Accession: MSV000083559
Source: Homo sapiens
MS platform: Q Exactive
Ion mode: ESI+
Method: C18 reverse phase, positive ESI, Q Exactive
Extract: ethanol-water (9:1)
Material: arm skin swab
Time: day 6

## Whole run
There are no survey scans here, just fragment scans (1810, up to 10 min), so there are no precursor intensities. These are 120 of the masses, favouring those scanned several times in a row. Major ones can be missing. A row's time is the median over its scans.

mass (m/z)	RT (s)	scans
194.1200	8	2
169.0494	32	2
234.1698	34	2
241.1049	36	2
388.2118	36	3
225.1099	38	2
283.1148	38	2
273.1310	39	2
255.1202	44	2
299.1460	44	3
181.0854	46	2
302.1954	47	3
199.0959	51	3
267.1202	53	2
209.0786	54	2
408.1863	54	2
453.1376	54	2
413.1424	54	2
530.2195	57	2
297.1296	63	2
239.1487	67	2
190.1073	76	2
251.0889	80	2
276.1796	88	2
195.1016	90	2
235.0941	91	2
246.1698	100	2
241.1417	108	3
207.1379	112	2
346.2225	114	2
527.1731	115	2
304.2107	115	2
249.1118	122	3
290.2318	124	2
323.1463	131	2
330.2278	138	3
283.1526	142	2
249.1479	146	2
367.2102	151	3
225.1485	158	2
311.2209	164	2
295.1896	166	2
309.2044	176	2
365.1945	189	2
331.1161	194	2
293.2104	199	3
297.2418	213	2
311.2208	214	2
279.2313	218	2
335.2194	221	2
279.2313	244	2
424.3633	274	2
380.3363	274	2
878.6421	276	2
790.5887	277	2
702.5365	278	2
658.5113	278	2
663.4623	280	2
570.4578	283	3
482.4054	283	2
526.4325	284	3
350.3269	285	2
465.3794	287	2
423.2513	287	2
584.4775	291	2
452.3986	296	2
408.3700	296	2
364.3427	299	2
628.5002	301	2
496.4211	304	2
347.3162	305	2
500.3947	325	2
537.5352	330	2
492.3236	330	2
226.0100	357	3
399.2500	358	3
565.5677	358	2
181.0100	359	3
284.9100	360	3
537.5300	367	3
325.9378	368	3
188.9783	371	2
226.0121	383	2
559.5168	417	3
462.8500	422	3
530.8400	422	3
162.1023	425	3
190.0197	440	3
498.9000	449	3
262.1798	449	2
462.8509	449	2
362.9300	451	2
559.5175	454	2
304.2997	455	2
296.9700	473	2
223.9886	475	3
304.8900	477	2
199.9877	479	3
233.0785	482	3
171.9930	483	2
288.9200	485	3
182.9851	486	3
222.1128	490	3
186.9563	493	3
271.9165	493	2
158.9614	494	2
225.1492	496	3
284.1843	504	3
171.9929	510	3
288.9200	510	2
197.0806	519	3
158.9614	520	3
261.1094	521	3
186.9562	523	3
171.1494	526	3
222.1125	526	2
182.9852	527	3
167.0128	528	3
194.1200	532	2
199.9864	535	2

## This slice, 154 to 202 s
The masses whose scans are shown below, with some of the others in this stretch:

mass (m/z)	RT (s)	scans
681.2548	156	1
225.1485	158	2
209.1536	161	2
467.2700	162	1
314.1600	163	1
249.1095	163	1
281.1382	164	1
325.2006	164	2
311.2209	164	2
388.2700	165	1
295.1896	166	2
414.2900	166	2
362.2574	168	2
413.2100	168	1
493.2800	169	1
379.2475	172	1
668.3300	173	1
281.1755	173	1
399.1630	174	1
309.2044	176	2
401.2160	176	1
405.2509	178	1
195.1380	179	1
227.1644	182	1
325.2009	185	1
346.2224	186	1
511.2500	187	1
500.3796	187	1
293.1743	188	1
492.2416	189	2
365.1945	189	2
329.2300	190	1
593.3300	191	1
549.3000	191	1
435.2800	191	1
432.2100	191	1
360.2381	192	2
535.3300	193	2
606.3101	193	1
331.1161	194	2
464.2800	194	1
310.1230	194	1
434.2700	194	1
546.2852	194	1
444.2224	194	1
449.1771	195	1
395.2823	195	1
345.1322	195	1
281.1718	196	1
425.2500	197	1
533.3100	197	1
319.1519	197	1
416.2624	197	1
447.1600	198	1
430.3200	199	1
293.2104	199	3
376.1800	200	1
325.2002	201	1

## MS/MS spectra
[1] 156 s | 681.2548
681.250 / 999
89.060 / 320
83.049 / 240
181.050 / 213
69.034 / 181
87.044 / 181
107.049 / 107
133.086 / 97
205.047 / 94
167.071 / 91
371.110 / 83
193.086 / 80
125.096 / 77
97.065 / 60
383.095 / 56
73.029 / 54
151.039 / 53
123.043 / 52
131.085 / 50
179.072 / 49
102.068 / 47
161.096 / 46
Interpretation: Ion C34H42NaO13+, likely [M+Na]+ of C34H42O13; structure open. This ion alone may not settle the call.

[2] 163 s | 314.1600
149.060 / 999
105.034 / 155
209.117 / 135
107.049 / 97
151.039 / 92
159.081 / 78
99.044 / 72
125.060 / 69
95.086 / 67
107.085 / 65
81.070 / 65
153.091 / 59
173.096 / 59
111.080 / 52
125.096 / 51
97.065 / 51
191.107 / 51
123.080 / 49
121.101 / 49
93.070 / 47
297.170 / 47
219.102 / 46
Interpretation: Best ion formula, uncertain: C15H24NO6+.

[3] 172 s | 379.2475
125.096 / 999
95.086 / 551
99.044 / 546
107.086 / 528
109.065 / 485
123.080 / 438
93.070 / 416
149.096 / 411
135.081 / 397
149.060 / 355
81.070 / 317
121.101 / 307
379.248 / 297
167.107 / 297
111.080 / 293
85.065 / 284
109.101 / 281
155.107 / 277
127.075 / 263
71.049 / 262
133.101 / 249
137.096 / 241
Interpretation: Ion C22H35O5+, likely [M+H]+ of C22H34O5; structure open.

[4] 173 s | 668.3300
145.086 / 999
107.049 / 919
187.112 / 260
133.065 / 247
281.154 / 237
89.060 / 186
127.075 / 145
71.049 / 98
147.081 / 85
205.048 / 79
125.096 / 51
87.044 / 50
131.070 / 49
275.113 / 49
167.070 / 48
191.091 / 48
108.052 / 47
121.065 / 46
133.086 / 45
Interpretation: Small ions: 89.060 C4H9O2+, 87.044 C4H7O2+.

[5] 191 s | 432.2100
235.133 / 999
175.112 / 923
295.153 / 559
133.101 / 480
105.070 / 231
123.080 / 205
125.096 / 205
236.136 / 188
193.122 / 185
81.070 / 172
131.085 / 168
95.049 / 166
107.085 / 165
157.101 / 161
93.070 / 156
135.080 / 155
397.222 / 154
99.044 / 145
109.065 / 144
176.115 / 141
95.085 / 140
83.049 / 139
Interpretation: Small ions: 133.101 C10H13+, 131.085 C10H11+, 107.085 C8H11+, 105.070 C8H9+, 81.070 C6H9+.

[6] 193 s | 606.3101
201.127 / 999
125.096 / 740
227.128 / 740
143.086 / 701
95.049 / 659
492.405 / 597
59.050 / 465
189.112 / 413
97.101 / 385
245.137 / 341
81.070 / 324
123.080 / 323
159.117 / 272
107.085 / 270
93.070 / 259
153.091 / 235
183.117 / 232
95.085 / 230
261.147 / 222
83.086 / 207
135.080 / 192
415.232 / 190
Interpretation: Formula candidates: C28H48NO13+ 0.16. Small ions: 159.117 C12H15+, 143.086 C11H11+, 97.101 C7H13+, 81.070 C6H9+, 59.050 C3H7O+.

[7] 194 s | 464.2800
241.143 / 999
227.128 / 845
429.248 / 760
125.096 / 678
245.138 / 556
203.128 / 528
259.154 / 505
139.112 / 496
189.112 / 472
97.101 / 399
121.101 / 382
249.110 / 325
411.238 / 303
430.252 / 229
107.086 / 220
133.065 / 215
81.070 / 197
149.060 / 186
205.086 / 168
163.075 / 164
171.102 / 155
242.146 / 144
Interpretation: Small ions: 121.101 C9H13+, 107.086 C8H11+, 97.101 C7H13+, 81.070 C6H9+.

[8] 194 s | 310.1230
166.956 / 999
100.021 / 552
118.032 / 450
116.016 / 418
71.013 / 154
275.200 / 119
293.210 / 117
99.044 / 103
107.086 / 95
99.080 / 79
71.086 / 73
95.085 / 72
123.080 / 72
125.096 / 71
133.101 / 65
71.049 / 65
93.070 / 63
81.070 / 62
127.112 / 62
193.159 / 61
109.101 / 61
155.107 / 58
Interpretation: Ion C12H25NO4PS+, likely [M+H]+ of C12H24NO4PS; structure open. This scan alone may not settle the call.

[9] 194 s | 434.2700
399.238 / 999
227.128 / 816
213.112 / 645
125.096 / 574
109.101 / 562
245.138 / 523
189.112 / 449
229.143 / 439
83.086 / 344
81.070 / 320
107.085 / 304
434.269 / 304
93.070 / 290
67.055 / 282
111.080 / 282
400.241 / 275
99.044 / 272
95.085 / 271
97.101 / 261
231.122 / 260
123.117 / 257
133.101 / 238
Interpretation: Small ions: 109.101 C8H13+, 107.085 C8H11+, 93.070 C7H9+, 83.086 C6H11+, 81.070 C6H9+.

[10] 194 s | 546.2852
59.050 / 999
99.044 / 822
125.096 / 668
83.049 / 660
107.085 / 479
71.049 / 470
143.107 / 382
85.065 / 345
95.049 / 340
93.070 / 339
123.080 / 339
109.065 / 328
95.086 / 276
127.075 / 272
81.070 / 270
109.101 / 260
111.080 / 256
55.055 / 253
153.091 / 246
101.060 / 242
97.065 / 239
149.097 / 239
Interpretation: Best ion formula, uncertain: C24H45NNaO11+. This ion alone may not settle the call.

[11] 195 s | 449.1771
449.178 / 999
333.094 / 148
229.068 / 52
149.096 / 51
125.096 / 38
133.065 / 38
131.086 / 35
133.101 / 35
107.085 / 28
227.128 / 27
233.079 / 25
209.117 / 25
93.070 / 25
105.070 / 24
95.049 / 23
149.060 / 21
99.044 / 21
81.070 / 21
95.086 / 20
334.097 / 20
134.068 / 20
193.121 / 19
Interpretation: Best ion formula, uncertain: C21H30NaO9+. This ion alone may not settle the call.

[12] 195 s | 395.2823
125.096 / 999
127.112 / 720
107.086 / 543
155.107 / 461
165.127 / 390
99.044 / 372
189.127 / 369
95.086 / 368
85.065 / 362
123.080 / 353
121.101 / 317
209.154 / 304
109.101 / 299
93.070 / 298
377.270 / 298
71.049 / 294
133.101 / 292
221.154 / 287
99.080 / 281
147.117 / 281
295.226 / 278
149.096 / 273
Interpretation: Formula candidates: C22H40N2O2P+ 0.21. Small ions: 121.101 C9H13+, 109.101 C8H13+, 107.086 C8H11+, 95.086 C7H11+, 93.070 C7H9+.

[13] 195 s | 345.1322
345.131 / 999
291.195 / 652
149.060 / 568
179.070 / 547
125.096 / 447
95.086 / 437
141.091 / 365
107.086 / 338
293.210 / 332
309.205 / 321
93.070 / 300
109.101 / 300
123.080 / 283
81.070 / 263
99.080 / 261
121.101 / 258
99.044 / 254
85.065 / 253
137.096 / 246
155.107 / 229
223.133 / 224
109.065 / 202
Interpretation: Best ion formula, uncertain: C17H22NaO6+. This ion alone may not settle the call.

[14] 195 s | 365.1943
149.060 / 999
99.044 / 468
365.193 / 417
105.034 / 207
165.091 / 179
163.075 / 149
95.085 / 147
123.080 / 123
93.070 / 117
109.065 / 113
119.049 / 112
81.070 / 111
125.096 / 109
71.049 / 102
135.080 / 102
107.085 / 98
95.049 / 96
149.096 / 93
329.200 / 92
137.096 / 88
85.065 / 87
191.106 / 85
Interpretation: Best ion formula, uncertain: C18H30NaO6+. This scan alone may not settle the call.

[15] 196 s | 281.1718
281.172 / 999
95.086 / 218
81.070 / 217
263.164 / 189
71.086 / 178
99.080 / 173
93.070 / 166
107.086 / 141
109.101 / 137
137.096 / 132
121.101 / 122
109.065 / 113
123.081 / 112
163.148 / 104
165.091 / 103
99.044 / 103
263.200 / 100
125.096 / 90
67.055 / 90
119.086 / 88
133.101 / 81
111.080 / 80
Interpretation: Ion formula C14H26NaO4+; adduct and structure open. This scan alone may not settle the call.
Possible structures for C14H26O4 [M+Na]+ (probability):
  Tetradecanedioic acid, O=C(O)CCCCCCCCCCCCC(=O)O 14%
  other 86%

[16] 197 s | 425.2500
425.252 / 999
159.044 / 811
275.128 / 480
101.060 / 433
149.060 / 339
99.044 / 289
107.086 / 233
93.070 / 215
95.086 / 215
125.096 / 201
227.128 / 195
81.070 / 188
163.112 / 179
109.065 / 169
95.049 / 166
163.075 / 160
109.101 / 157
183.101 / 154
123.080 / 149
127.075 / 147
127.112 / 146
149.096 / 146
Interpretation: Best ion formula, uncertain: C21H38NaO7+. This scan alone may not settle the call.

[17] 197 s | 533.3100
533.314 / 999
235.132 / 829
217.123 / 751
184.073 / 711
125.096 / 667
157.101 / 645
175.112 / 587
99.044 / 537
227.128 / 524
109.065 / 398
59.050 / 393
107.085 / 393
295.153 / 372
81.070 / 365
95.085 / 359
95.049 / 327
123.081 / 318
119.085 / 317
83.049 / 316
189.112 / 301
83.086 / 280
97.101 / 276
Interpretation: Small ions: 157.101 C12H13+, 107.085 C8H11+, 95.085 C7H11+, 81.070 C6H9+, 59.050 C3H7O+.

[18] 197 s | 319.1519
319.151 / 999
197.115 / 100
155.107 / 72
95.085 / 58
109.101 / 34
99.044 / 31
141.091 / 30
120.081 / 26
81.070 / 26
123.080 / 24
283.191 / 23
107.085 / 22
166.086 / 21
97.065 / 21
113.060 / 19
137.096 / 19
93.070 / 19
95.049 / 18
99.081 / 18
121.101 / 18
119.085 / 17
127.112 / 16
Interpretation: Small ions: 120.081 C8H10N+, 109.101 C8H13+, 107.085 C8H11+, 95.085 C7H11+, 81.070 C6H9+.

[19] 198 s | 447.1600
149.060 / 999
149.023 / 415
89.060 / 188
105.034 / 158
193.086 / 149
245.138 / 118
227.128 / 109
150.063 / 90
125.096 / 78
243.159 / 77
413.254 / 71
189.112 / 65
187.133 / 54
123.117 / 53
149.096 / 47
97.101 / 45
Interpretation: Formula candidates: C18H27N2O11+ 0.19. Small ions: 123.117 C9H15+, 89.060 C4H9O2+.

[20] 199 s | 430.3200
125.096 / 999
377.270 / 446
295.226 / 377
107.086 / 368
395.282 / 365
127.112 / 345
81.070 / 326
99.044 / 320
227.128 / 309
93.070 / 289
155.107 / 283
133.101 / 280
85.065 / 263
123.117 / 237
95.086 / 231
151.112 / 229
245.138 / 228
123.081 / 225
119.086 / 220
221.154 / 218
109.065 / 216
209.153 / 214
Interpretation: Mass differences fit H2O + NH3 to 395.282. Small ions: 133.101 C10H13+, 123.117 C9H15+, 107.086 C8H11+, 93.070 C7H9+, 81.070 C6H9+.

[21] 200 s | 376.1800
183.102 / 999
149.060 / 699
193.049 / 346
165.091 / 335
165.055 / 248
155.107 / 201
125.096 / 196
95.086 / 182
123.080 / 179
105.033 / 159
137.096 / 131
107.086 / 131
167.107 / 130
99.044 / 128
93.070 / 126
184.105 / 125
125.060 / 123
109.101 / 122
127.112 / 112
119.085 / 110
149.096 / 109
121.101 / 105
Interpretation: Formula candidates: C17H30NO6S+ 0.22. Small ions: 119.085 C9H11+, 109.101 C8H13+, 107.086 C8H11+, 95.086 C7H11+, 93.070 C7H9+.

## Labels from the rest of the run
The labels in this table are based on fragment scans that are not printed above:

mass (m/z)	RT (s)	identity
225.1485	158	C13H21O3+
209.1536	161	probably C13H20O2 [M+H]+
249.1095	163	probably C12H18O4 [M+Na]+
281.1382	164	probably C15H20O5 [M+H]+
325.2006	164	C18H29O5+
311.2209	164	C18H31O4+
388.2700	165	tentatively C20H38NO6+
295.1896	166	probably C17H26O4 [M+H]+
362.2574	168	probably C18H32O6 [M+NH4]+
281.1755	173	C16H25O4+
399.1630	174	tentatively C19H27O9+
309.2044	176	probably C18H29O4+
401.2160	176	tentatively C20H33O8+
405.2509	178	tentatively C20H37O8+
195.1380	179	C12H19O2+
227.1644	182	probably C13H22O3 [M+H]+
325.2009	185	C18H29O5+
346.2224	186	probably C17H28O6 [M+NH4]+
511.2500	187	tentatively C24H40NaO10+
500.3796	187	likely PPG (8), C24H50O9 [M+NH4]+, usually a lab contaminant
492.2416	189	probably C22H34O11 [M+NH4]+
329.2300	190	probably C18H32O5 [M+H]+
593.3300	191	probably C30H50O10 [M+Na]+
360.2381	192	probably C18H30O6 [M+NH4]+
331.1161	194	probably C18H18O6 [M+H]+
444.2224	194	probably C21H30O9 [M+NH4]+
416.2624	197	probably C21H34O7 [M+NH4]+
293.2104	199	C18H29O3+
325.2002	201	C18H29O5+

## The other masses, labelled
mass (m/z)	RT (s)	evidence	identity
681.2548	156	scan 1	probably C34H42O13 [M+Na]+
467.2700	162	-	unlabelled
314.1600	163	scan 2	tentatively C15H24NO6+
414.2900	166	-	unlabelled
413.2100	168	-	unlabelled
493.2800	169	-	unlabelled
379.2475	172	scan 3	probably C22H34O5 [M+H]+
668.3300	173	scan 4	unlabelled
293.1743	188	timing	probably [M+H-2H2O]+ of the molecule that gives 346.2224 (C17H28O6)
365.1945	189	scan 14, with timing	probably [M+Na]+ of the molecule that gives 360.2381 (C18H30O6)
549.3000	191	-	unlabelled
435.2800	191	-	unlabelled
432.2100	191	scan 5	unlabelled
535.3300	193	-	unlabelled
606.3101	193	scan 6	unlabelled
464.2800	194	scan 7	unlabelled
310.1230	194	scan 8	probably C12H24NO4PS [M+H]+
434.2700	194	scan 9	unlabelled
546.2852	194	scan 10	tentatively C24H45NNaO11+
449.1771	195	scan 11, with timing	probably [M+Na]+ of the molecule that gives 444.2224 (C21H30O9)
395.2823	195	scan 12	unlabelled
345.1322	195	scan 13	tentatively C17H22NaO6+
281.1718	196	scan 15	probably C14H26NaO4+
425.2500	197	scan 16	tentatively C21H38NaO7+
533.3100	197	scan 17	unlabelled
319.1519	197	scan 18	unlabelled
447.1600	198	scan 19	unlabelled
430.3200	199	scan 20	unlabelled
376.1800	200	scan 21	unlabelled

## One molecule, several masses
- At 186 s, 2 masses probably come from one molecule, C17H28O6: 346.2224 [M+NH4]+ and 293.1743 [M+H-2H2O]+.
- At 192 s, 2 masses probably come from one molecule, C18H30O6: 360.2381 [M+NH4]+ and 365.1945 [M+Na]+.
- At 194 s, 2 masses probably come from one molecule, C21H30O9: 444.2224 [M+NH4]+ and 449.1771 [M+Na]+.